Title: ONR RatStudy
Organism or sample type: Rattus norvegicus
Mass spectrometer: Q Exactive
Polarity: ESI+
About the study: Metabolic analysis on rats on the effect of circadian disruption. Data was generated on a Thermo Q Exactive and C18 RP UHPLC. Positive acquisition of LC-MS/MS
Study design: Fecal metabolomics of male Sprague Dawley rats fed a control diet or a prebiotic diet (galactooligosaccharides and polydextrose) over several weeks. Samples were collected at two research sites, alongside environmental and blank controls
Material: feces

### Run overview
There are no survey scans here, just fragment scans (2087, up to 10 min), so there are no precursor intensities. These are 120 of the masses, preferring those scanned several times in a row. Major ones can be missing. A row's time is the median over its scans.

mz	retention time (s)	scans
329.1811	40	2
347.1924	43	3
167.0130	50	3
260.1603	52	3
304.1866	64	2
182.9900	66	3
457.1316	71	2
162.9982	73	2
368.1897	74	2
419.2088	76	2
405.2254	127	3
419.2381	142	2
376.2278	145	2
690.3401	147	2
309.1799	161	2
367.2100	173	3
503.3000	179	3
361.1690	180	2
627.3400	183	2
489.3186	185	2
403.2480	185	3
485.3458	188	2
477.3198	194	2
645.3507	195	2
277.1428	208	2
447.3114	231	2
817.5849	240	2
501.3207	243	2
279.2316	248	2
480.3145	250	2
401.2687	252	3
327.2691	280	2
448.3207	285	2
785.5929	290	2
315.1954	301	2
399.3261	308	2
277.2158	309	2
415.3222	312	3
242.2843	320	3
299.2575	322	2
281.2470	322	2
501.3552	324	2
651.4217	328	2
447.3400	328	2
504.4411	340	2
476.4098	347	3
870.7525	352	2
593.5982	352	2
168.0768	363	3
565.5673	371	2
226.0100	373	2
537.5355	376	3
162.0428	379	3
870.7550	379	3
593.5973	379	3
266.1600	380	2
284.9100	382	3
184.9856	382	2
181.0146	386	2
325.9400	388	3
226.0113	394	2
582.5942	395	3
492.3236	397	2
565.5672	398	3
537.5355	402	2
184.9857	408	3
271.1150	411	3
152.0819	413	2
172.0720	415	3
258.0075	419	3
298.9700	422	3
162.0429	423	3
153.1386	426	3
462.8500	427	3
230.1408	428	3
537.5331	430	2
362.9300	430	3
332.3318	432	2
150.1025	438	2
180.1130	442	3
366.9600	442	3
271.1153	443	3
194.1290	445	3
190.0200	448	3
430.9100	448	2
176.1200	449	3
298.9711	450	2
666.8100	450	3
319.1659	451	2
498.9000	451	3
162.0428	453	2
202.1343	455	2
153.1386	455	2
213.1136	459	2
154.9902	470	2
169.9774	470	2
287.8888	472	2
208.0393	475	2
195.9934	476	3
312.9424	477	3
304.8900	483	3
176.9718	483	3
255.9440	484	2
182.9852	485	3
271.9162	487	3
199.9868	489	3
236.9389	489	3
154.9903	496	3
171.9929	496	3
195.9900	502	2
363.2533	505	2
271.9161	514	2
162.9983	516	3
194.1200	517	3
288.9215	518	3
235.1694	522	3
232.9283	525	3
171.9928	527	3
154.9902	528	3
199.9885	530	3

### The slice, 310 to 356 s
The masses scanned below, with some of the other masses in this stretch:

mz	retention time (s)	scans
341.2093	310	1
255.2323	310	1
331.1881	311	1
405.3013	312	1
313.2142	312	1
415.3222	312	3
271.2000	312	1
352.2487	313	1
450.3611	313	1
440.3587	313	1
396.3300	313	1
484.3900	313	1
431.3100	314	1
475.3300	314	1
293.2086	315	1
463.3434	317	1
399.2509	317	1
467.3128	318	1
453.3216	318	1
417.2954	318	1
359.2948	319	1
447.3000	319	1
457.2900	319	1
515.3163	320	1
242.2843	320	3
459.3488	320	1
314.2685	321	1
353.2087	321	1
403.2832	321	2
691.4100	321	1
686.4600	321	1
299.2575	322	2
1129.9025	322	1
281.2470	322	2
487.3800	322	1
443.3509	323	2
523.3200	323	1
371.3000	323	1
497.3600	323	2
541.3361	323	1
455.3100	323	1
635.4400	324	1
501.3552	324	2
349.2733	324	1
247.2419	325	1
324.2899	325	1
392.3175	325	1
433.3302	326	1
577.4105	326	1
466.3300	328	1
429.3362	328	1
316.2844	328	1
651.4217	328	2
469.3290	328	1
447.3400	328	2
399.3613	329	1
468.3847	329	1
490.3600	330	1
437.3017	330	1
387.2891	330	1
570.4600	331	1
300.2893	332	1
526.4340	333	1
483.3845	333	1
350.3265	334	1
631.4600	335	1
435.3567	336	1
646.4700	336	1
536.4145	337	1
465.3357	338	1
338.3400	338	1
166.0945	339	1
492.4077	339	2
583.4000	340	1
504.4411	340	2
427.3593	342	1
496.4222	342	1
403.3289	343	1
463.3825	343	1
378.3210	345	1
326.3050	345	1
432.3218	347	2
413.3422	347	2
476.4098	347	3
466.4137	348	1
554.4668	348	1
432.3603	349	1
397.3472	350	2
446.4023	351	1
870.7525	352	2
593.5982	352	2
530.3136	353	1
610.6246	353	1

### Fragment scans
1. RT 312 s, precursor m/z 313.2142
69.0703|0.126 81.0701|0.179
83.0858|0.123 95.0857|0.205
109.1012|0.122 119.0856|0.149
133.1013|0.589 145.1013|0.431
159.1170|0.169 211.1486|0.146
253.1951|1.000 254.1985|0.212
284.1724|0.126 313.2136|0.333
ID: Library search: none. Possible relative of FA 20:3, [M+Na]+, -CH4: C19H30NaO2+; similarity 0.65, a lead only. Ranked ion formulas (unconfirmed): C21H29O2+, score 0.21. Low-mass fragments fit 159.1170 C12H15+, 145.1013 C11H13+, 133.1013 C10H13+, 119.0856 C9H11+, 109.1012 C8H13+, 95.0857 C7H11+, 83.0858 C6H11+, 81.0701 C6H9+, 69.0703 C5H9+.

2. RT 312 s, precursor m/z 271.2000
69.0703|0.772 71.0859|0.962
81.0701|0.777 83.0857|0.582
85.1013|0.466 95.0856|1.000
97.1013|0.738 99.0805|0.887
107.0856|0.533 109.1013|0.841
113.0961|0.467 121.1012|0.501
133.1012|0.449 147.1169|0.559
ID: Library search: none. Ranked ion formulas (unconfirmed): C14H27N2O3+, score 0.12. Low-mass fragments fit 121.1012 C9H13+, 109.1013 C8H13+, 107.0856 C8H11+, 97.1013 C7H13+, 95.0856 C7H11+, 85.1013 C6H13+, 83.0857 C6H11+, 81.0701 C6H9+, 71.0859 C5H11+, 69.0703 C5H9+.

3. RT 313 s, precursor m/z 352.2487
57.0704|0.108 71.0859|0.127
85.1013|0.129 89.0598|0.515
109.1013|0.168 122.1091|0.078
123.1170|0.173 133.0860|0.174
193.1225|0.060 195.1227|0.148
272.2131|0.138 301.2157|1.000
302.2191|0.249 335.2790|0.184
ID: Ion formula probably C20H34NO4+.

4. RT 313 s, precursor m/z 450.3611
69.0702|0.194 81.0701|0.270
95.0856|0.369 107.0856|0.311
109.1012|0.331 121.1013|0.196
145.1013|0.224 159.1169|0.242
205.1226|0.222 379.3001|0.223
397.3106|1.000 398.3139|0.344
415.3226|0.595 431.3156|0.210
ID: Ion C27H48NO4+, likely [M+NH4]+ of C27H44O4; structure open. Confidence 0.86.
Structure candidates for C27H44O4 [M+NH4]+, most likely first:
  3beta,7alpha-Dihydroxy-5-cholestenoate, CC(CCCC(C)C1CCC2C3C(O)C=C4CC(O)CCC4(C)C3CCC12C)C(=O)O 17%
  CC(CCCC(C)C1CCC2C3=CCC4CC(O)CCC4(C)C3CC(O)C21C)C(=O)O (in silico) 3%
  something else 80%
Peak formulas, by exact mass:
  69.0702 C5H9+
  81.0701 C6H9+
  95.0856 C7H11+
  107.0856 C8H11+
  109.1012 C8H13+
  121.1013 C9H13+
  145.1013 C11H13+
  159.1169 C12H15+
  205.1226 C13H17O2+
  379.3001 C27H39O+
  397.3106 C27H41O2+ loss of 2 H2O + NH3
  415.3226 C27H43O3+ loss of H2O + NH3

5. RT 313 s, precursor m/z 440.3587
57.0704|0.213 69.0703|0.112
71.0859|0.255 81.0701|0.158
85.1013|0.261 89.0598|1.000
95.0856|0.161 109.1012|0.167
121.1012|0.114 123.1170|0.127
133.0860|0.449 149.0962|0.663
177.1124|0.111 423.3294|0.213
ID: Ion C22H50NO7+, likely [M+NH4]+ of C22H46O7; structure open. This scan alone may not settle the call. Confidence 0.93.
Structure candidates for C22H46O7 [M+NH4]+, most likely first:
  CCCCCCCCCCOCCOCCOCCOCCOCCOCCO 41%
  CC(C)CCCCCCCOCCOCCOCCOCCOCCOCCO 5%
  something else 54%
Peak formulas, by exact mass:
  57.0704 C4H9+
  69.0703 C5H9+
  71.0859 C5H11+
  81.0701 C6H9+
  85.1013 C6H13+
  89.0598 C4H9O2+
  95.0856 C7H11+
  109.1012 C8H13+
  121.1012 C9H13+
  123.1170 C9H15+
  133.0860 C6H13O3+
  149.0962 C10H13O+
  177.1124 C8H17O4+
  423.3294 C22H47O7+ loss of NH3

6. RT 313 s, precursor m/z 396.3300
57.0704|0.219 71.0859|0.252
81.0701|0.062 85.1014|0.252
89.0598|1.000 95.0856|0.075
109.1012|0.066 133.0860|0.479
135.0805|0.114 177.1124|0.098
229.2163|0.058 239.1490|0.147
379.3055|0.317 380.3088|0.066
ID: Tentatively 2-[2-[2-[2-(2-decoxyethoxy)ethoxy]ethoxy]ethoxy]ethanol, CCCCCCCCCCOCCOCCOCCOCCOCCO or a related isomer (C20H42O6, [M+NH4]+). Confidence 0.51. Class: Organooxygen compounds.
Peak formulas, by exact mass:
  57.0704 C4H9+
  71.0859 C5H11+
  81.0701 C6H9+
  85.1014 C6H13+
  89.0598 C4H9O2+
  95.0856 C7H11+
  109.1012 C8H13+
  133.0860 C6H13O3+
  135.0805 C9H11O+
  177.1124 C8H17O4+
  239.1490 C10H23O6+ loss of C10H23N
  379.3055 C20H43O6+ loss of NH3

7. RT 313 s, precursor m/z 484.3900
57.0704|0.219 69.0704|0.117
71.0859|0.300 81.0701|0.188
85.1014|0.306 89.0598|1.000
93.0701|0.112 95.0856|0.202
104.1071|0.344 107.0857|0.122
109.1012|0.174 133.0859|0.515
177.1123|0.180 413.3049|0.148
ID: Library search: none. No formula scored well. Low-mass fragments fit 109.1012 C8H13+, 107.0857 C8H11+, 104.1071 C5H14NO+, 95.0856 C7H11+, 93.0701 C7H9+, 89.0598 C4H9O2+, 85.1014 C6H13+, 81.0701 C6H9+, 71.0859 C5H11+, 69.0704 C5H9+, 57.0704 C4H9+. Often a marker: 104.1071 (choline), 89.0598 (polyethylene glycol unit); isomers are possible.

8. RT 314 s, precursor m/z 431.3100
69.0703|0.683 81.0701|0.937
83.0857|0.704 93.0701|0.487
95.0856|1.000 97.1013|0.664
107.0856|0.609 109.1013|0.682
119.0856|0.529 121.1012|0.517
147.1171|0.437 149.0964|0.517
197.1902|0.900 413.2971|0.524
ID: Ion formula probably C22H43N2O6+. The call may need more than this one scan. Confidence 0.63.
Structure candidates for C22H42N2O6 [M+H]+, most likely first:
  N-3-hydroxy-13-methyl-hexadecanoyl glycyl-serine, CC(C)CCCCCCCCCCCC(O)CC(=O)NCC(=O)NC(CO)C(=O)O 6%
  CCCCCCCCCCCCCCC(O)CC(=O)NCC(=O)NC(CO)C(=O)O (in silico) 4%
  something else 90%
Peak formulas, by exact mass:
  69.0703 C5H9+
  81.0701 C6H9+
  83.0857 C6H11+
  93.0701 C7H9+
  95.0856 C7H11+
  97.1013 C7H13+
  107.0856 C8H11+
  109.1013 C8H13+
  119.0856 C9H11+
  121.1012 C9H13+
  147.1171 C11H15+
  149.0964 C10H13O+
  197.1902 C13H25O+

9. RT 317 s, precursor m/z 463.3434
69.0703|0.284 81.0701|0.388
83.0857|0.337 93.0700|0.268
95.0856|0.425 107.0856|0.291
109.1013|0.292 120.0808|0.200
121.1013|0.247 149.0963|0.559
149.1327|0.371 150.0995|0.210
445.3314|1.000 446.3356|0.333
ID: Level 4: C28H47O5+.
Peak formulas, by exact mass:
  69.0703 C5H9+
  81.0701 C6H9+
  83.0857 C6H11+
  93.0700 C7H9+
  95.0856 C7H11+
  107.0856 C8H11+
  109.1013 C8H13+
  121.1013 C9H13+
  149.0963 C10H13O+
  149.1327 C11H17+
  445.3314 C28H45O4+ loss of H2O

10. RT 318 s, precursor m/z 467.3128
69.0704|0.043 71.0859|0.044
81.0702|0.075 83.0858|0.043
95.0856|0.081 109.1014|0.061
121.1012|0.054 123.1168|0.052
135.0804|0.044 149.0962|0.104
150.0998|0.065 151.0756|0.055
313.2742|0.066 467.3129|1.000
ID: Ion formula probably C28H44NaO4+. This ion alone may not settle the call. Confidence 0.77.
Peak formulas, by exact mass:
  69.0704 C5H9+
  71.0859 C5H11+
  81.0702 C6H9+
  83.0858 C6H11+
  95.0856 C7H11+
  109.1014 C8H13+
  121.1012 C9H13+
  123.1168 C9H15+
  135.0804 C9H11O+
  149.0962 C10H13O+
  151.0756 C9H11O2+
  313.2742 C19H37O3+ loss of C9H7NaO
  467.3129 C28H44NaO4+ precursor

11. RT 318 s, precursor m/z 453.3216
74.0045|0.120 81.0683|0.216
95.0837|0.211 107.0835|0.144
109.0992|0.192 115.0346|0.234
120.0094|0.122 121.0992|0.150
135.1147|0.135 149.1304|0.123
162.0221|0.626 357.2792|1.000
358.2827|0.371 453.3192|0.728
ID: Ion formula probably C24H46NaO6+. This scan alone may not settle the call. Confidence 0.67.

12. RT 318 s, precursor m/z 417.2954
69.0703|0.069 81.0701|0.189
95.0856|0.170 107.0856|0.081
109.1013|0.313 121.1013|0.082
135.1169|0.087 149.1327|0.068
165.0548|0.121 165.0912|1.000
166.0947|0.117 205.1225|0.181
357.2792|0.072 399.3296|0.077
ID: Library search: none. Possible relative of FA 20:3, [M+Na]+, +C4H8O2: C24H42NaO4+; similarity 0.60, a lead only. Ranked ion formulas (unconfirmed): C21H41N2O6+, score 0.32. Low-mass fragments fit 149.1327 C11H17+, 135.1169 C10H15+, 121.1013 C9H13+, 109.1013 C8H13+, 107.0856 C8H11+, 95.0856 C7H11+, 81.0701 C6H9+, 69.0703 C5H9+.

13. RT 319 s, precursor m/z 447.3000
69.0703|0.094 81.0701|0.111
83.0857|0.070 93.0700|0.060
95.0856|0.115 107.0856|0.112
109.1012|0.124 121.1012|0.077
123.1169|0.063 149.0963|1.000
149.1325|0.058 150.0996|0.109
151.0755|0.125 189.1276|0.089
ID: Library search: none. Ranked ion formulas (unconfirmed): C29H39N2O2+, score 0.19. Low-mass fragments fit 149.1325 C11H17+, 123.1169 C9H15+, 121.1012 C9H13+, 109.1012 C8H13+, 107.0856 C8H11+, 95.0856 C7H11+, 93.0700 C7H9+, 83.0857 C6H11+, 81.0701 C6H9+, 69.0703 C5H9+.

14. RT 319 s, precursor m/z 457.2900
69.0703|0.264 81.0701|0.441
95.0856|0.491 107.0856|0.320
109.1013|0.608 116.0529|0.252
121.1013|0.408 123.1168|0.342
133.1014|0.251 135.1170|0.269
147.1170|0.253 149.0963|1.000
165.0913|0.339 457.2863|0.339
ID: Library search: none. Ranked ion formulas (unconfirmed): C23H41N2O7+, score 0.57. The first would be C23H40N2O7 as [M+H]+. Assuming C23H41N2O7+: assigned product ions: 165.0913 C10H13O2+, 149.0963 C10H13O+, 147.1170 C11H15+, 135.1170 C10H15+, 133.1014 C10H13+, 123.1168 C9H15+, 121.1013 C9H13+, 109.1013 C8H13+, 107.0856 C8H11+, 95.0856 C7H11+, 81.0701 C6H9+, 69.0703 C5H9+.

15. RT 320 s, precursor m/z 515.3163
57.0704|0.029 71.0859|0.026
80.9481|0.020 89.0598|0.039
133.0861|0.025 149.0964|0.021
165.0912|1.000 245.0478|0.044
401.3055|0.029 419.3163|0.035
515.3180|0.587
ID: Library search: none. Ranked ion formulas (unconfirmed): C26H47N2O6S+, score 0.14.

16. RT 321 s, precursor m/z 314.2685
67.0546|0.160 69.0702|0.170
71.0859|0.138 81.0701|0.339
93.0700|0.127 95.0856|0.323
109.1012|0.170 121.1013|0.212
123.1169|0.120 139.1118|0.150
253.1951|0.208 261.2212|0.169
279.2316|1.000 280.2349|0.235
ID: Ion C18H36NO3+, likely [M+NH4]+ of C18H32O3; structure open. Confidence 0.95.
Peak formulas, by exact mass:
  67.0546 C5H7+
  69.0702 C5H9+
  71.0859 C5H11+
  81.0701 C6H9+
  93.0700 C7H9+
  95.0856 C7H11+
  109.1012 C8H13+
  121.1013 C9H13+
  123.1169 C9H15+ loss of C9H21NO3
  139.1118 C9H15O+ loss of C9H21NO2
  261.2212 C18H29O+ loss of 2 H2O + NH3
  279.2316 C18H31O2+ loss of H2O + NH3

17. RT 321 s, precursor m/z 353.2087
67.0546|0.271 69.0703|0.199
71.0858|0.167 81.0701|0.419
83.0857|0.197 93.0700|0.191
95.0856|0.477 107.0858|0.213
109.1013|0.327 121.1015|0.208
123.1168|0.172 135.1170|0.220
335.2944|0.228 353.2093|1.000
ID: Ion C21H30NaO3+, likely [M+Na]+ of C21H30O3; structure open. Confidence 0.72.
Peak formulas, by exact mass:
  67.0546 C5H7+
  69.0703 C5H9+
  71.0858 C5H11+
  81.0701 C6H9+
  83.0857 C6H11+
  93.0700 C7H9+
  95.0856 C7H11+
  107.0858 C8H11+
  109.1013 C8H13+
  121.1015 C9H13+
  123.1168 C9H15+
  135.1170 C10H15+
  353.2093 C21H30NaO3+ precursor

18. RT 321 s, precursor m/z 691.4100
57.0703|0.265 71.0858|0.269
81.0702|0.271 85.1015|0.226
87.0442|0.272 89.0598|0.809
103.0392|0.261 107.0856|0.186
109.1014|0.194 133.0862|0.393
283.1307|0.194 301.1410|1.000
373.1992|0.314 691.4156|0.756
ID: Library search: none. No formula scored well. Low-mass fragments fit 109.1014 C8H13+, 107.0856 C8H11+, 103.0392 C4H7O3+, 89.0598 C4H9O2+, 87.0442 C4H7O2+, 85.1015 C6H13+, 81.0702 C6H9+, 71.0858 C5H11+, 57.0703 C4H9+. Often a marker: 89.0598 (polyethylene glycol unit); isomers are possible.

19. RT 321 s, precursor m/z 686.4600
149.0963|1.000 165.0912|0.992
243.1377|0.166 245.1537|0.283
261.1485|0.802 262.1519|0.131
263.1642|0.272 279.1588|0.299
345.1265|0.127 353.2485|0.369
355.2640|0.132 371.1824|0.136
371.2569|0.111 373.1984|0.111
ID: Ion formula probably C40H64NO8+. This scan alone may not settle the call. Confidence 0.67.
Peak formulas, by exact mass:
  149.0963 C10H13O+
  165.0912 C10H13O2+
  243.1377 C16H19O2+
  245.1537 C16H21O2+
  261.1485 C16H21O3+
  263.1642 C16H23O3+
  279.1588 C16H23O4+
  345.1265 C26H17O+
  353.2485 C24H33O2+
  355.2640 C24H35O2+
  371.1824 C29H23+
  371.2569 C24H35O3+

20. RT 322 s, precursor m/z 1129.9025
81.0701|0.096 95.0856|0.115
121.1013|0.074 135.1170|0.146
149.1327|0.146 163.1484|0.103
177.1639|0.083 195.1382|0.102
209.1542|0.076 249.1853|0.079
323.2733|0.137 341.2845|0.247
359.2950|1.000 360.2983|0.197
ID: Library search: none. No formula scored well. Low-mass fragments fit 163.1484 C12H19+, 149.1327 C11H17+, 135.1170 C10H15+, 121.1013 C9H13+, 95.0856 C7H11+, 81.0701 C6H9+.

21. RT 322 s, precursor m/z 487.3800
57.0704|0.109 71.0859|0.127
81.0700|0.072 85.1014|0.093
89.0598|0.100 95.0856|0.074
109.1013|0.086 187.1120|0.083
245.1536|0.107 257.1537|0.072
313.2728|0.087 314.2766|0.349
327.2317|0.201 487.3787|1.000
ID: Ion formula probably C31H51O4+. This scan alone may not settle the call. Confidence 0.74.
Peak formulas, by exact mass:
  57.0704 C4H9+
  71.0859 C5H11+
  81.0700 C6H9+
  85.1014 C6H13+
  95.0856 C7H11+
  109.1013 C8H13+
  187.1120 C13H15O+
  245.1536 C16H21O2+
  257.1537 C17H21O2+
  313.2728 C19H37O3+ loss of C12H14O
  327.2317 C22H31O2+ loss of C9H20O2
  487.3787 C31H51O4+ precursor

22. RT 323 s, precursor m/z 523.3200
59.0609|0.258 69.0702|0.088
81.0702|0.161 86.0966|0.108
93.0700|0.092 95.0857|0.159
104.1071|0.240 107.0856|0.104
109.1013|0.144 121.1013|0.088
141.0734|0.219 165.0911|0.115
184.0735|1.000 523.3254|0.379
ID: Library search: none. Ranked ion formulas (unconfirmed): C28H47N2O5S+, score 0.23. Low-mass fragments fit 121.1013 C9H13+, 109.1013 C8H13+, 107.0856 C8H11+, 104.1071 C5H14NO+, 95.0857 C7H11+, 93.0700 C7H9+, 86.0966 C5H12N+, 81.0702 C6H9+, 69.0702 C5H9+, 59.0609 C2H7N2+. Often a marker: 104.1071 (choline); isomers are possible.

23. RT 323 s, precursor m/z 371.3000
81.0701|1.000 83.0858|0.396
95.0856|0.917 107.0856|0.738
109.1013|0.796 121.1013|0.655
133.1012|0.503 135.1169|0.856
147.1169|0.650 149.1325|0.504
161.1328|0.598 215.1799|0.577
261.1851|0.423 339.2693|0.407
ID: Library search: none. No formula scored well. Low-mass fragments fit 161.1328 C12H17+, 149.1325 C11H17+, 147.1169 C11H15+, 135.1169 C10H15+, 133.1012 C10H13+, 121.1013 C9H13+, 109.1013 C8H13+, 107.0856 C8H11+, 95.0856 C7H11+, 83.0858 C6H11+, 81.0701 C6H9+.

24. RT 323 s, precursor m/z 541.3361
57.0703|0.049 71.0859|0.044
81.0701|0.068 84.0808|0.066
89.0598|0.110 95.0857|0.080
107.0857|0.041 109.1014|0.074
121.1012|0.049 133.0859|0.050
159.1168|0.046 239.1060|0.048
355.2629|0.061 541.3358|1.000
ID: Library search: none. No formula scored well. Low-mass fragments fit 159.1168 C12H15+, 121.1012 C9H13+, 109.1014 C8H13+, 107.0857 C8H11+, 95.0857 C7H11+, 89.0598 C4H9O2+, 84.0808 C5H10N+, 81.0701 C6H9+, 71.0859 C5H11+, 57.0703 C4H9+. Often a marker: 89.0598 (polyethylene glycol unit), 84.0808 (lysine or pipecolate immonium); isomers are possible.

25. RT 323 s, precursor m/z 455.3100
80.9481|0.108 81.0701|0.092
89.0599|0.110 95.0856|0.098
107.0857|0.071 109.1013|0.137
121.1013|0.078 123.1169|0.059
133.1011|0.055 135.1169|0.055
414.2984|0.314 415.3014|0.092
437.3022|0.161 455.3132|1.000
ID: Ion formula probably C27H44NaO4+. This ion alone may not settle the call. Confidence 0.64.
Peak formulas, by exact mass:
  81.0701 C6H9+
  95.0856 C7H11+
  107.0857 C8H11+
  109.1013 C8H13+
  121.1013 C9H13+
  123.1169 C9H15+
  133.1011 C10H13+
  135.1169 C10H15+
  437.3022 C27H42NaO3+ loss of H2O
  455.3132 C27H44NaO4+ precursor

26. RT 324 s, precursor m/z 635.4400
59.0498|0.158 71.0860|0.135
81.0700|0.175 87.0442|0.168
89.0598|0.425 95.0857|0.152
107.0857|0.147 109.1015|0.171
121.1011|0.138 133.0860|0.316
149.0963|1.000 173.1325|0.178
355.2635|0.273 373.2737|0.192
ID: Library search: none. No formula scored well. Low-mass fragments fit 173.1325 C13H17+, 121.1011 C9H13+, 109.1015 C8H13+, 107.0857 C8H11+, 95.0857 C7H11+, 89.0598 C4H9O2+, 87.0442 C4H7O2+, 81.0700 C6H9+, 71.0860 C5H11+, 59.0498 C3H7O+. Often a marker: 89.0598 (polyethylene glycol unit); isomers are possible.

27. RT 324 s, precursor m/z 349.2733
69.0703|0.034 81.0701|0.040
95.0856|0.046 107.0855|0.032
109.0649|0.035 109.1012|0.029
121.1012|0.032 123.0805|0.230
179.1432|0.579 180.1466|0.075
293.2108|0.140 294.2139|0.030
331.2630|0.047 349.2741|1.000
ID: Tentatively 12,15-Epoxy-13,14-dimethyleicosa-10,12,14-trienoic acid, CCCCCc1oc(C=CCCCCCCCCC(=O)O)c(C)c1C or a related isomer (C22H36O3, [M+H]+). Confidence 0.53.
Peak formulas, by exact mass:
  69.0703 C5H9+
  81.0701 C6H9+
  95.0856 C7H11+
  107.0855 C8H11+
  109.0649 C7H9O+
  109.1012 C8H13+
  121.1012 C9H13+
  123.0805 C8H11O+
  179.1432 C12H19O+ loss of C10H18O2
  293.2108 C18H29O3+ loss of C4H8
  331.2630 C22H35O2+ loss of H2O
  349.2741 C22H37O3+ precursor

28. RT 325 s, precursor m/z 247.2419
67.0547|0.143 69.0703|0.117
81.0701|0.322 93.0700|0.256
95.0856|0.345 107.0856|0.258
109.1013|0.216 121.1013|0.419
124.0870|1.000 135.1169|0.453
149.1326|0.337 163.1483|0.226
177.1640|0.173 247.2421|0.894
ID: Composition C18H31+; not identified further. Confidence 1.00.
Structure candidates, most likely first:
  octadeca-7,9,12-trien-6-ol, CCCCCC=CCC=CC=CC(O)CCCCC as [M+H-H2O]+ 16%
  octadeca-9,12,15-trien-8-ol, CCC=CCC=CCC=CC(O)CCCCCCC as [M+H-H2O]+ 8%
  octadeca-3,6,9,12-tetraene, CCC=CCC=CCC=CCC=CCCCCC as [M+H]+ 6%
  something else 70%
Peak formulas, by exact mass:
  67.0547 C5H7+ loss of C13H24
  69.0703 C5H9+ loss of C13H22
  81.0701 C6H9+ loss of C12H22
  93.0700 C7H9+ loss of C11H22
  95.0856 C7H11+ loss of C11H20
  107.0856 C8H11+ loss of C10H20
  109.1013 C8H13+ loss of C10H18
  121.1013 C9H13+ loss of C9H18
  135.1169 C10H15+ loss of C8H16
  149.1326 C11H17+ loss of C7H14
  163.1483 C12H19+ loss of C6H12
  177.1640 C13H21+ loss of C5H10
  247.2421 C18H31+ precursor

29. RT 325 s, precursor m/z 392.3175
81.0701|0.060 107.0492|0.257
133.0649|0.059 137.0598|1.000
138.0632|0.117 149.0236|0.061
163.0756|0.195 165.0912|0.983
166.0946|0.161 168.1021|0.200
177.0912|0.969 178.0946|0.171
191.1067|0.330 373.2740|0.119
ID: Ion formula probably C24H42NO3+. This scan alone may not settle the call. Confidence 0.71.
Structure candidates for C24H41NO3 [M+H]+, most likely first:
  CCCCCCCCCCCCCCC(=O)NC(CO)Cc1ccc(O)cc1 (in silico) 10%
  something else 90%
Peak formulas, by exact mass:
  81.0701 C6H9+
  107.0492 C7H7O+
  133.0649 C9H9O+
  137.0598 C8H9O2+
  149.0236 C8H5O3+
  163.0756 C10H11O2+
  165.0912 C10H13O2+
  168.1021 C9H14NO2+
  177.0912 C11H13O2+
  191.1067 C12H15O2+

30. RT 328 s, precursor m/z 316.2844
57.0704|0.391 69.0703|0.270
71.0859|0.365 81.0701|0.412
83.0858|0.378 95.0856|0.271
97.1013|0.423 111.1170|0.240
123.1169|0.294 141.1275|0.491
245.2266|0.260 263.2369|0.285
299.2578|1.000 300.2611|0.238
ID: Composition C18H38NO3+; not identified further. Confidence 1.00.
Peak formulas, by exact mass:
  57.0704 C4H9+
  69.0703 C5H9+
  71.0859 C5H11+
  81.0701 C6H9+
  83.0858 C6H11+
  95.0856 C7H11+
  97.1013 C7H13+
  111.1170 C8H15+
  123.1169 C9H15+
  141.1275 C9H17O+ loss of C9H21NO2
  245.2266 C18H29+
  263.2369 C18H31O+ loss of 2 H2O + NH3
  299.2578 C18H35O3+ loss of NH3

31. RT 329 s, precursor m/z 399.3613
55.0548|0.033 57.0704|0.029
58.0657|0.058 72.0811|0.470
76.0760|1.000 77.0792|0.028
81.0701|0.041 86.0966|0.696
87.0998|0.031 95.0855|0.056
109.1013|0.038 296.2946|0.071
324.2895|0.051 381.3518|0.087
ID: Ion C23H47N2O3+, likely [M+H]+ of C23H46N2O3; structure open. Confidence 0.95.
Peak formulas, by exact mass:
  58.0657 C3H8N+
  72.0811 C4H10N+
  76.0760 C3H10NO+
  81.0701 C6H9+
  86.0966 C5H12N+
  95.0855 C7H11+
  296.2946 C19H38NO+ loss of C4H9NO2
  324.2895 C20H38NO2+ loss of C3H9NO

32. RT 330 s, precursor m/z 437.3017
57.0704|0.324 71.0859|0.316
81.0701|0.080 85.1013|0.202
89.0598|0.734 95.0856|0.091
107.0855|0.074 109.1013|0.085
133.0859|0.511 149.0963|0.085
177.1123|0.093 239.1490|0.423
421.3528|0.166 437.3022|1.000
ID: Composition C27H42NaO3+; not identified further. This ion alone may not settle the call. Confidence 0.91.
Peak formulas, by exact mass:
  57.0704 C4H9+
  71.0859 C5H11+
  81.0701 C6H9+
  85.1013 C6H13+
  95.0856 C7H11+
  107.0855 C8H11+
  109.1013 C8H13+
  149.0963 C10H13O+
  437.3022 C27H42NaO3+ precursor

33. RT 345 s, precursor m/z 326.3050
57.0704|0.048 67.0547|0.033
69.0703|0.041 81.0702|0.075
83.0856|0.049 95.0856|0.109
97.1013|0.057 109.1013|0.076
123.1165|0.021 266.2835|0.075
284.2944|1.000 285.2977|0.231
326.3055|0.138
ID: Composition C20H40NO2+; not identified further. Confidence 0.99.
Peak formulas, by exact mass:
  57.0704 C4H9+
  69.0703 C5H9+
  81.0702 C6H9+
  83.0856 C6H11+
  95.0856 C7H11+
  97.1013 C7H13+
  109.1013 C8H13+
  266.2835 C18H36N+ loss of C2H4O2
  284.2944 C18H38NO+ loss of C2H2O
  326.3055 C20H40NO2+ precursor

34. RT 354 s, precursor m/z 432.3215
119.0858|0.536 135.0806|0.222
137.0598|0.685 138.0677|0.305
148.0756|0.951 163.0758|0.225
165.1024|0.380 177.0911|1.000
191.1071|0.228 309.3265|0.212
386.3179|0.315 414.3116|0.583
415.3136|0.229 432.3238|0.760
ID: C25H42N3O3+ fits the precursor's mass; [M+H]+ of C25H41N3O3. Structure not assigned.
Peak formulas, by exact mass:
  119.0858 C9H11+
  135.0806 C9H11O+
  137.0598 C8H9O2+
  138.0677 C8H10O2+•
  148.0756 C9H10NO+
  163.0758 C10H11O2+
  165.1024 C9H13N2O+
  177.0911 C11H13O2+
  191.1071 C12H15O2+
  386.3179 C24H40N3O+ loss of CH2O2
  414.3116 C25H40N3O2+ loss of H2O
  432.3238 C25H42N3O3+ precursor

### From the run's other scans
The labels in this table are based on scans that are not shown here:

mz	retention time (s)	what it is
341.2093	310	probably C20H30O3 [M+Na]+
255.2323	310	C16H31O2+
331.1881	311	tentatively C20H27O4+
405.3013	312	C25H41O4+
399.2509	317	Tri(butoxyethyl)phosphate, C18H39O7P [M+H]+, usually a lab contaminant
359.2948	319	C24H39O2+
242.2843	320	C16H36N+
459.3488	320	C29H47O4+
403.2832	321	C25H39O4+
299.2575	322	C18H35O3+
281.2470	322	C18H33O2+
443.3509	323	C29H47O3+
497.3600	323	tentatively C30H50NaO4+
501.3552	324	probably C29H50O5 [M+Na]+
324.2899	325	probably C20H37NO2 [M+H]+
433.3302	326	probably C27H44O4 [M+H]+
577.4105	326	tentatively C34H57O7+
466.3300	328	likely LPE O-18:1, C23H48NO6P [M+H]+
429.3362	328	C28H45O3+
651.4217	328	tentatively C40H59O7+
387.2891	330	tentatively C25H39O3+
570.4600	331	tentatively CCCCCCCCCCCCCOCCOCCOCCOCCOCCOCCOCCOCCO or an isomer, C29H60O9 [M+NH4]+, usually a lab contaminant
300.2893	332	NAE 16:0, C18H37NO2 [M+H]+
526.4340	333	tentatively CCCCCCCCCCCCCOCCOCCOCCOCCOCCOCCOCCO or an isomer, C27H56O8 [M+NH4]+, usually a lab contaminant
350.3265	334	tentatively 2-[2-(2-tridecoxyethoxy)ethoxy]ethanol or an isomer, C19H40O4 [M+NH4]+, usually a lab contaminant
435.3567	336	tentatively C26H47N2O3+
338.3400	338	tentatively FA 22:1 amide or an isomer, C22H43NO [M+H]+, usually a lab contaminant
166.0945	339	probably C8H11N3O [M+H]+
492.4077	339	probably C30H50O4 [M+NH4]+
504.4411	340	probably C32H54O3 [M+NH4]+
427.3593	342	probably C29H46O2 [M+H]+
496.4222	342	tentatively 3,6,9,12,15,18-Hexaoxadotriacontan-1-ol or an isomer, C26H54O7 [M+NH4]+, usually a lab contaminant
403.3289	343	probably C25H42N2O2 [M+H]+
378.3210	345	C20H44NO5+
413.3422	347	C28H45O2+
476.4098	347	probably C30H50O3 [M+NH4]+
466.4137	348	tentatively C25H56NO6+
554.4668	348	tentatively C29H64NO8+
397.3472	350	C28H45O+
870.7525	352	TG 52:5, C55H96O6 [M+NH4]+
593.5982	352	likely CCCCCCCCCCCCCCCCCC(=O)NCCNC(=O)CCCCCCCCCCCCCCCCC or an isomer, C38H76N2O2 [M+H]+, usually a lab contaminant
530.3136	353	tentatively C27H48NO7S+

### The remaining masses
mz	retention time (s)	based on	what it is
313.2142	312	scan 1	no label
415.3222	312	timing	probably [M+H-H2O]+ of the molecule that gives 450.3611 (C27H44O4)
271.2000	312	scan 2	no label
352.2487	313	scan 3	tentatively C20H34NO4+
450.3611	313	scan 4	probably C27H44O4 [M+NH4]+
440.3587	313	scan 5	probably C22H46O7 [M+NH4]+
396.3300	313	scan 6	tentatively 2-[2-[2-[2-(2-decoxyethoxy)ethoxy]ethoxy]ethoxy]ethanol or an isomer, C20H42O6 [M+NH4]+, usually a lab contaminant
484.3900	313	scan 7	no label
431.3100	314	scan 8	tentatively C22H43N2O6+
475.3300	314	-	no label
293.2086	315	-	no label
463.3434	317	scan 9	C28H47O5+
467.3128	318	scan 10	tentatively C28H44NaO4+
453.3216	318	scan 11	tentatively C24H46NaO6+
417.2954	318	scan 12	no label
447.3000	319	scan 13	no label
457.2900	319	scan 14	no label
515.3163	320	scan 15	no label
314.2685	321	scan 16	probably C18H32O3 [M+NH4]+
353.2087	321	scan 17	probably C21H30O3 [M+Na]+
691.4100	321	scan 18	no label
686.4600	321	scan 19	tentatively C40H64NO8+
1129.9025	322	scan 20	no label
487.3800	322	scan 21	tentatively C31H51O4+
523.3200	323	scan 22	no label
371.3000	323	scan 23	no label
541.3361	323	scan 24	no label
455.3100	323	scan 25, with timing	probably [M+Na]+ of the molecule that gives 433.3302 (C27H44O4)
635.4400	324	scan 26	no label
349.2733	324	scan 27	tentatively 12,15-Epoxy-13,14-dimethyleicosa-10,12,14-trienoic acid or an isomer, C22H36O3 [M+H]+
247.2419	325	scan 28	C18H31+
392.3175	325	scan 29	tentatively C24H42NO3+
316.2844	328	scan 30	C18H38NO3+
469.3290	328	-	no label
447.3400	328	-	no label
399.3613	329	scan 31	probably C23H46N2O3 [M+H]+
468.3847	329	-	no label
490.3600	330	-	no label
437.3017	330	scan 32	probably C27H42NaO3+
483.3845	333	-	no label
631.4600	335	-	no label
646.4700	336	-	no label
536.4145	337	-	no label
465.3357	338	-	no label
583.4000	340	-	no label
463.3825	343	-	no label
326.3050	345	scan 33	C20H40NO2+
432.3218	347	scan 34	probably C25H41N3O3 [M+H]+
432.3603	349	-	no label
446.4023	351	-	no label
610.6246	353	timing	probably [M+NH4]+ of the molecule that gives 593.5982 (C38H76N2O2), usually a lab contaminant

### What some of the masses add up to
- At 313 s, 2 masses probably come from one molecule, C27H44O4: 450.3611 [M+NH4]+ and 415.3222 [M+H-H2O]+.
- At 326 s, 2 masses probably come from one molecule, C27H44O4: 433.3302 [M+H]+ and 455.3100 [M+Na]+.
- At 352 s, 2 masses probably come from one molecule, likely CCCCCCCCCCCCCCCCCC(=O)NCCNC(=O)CCCCCCCCCCCCCCCCC or an isomer (C38H76N2O2), usually a lab contaminant: 593.5982 [M+H]+ and 610.6246 [M+NH4]+.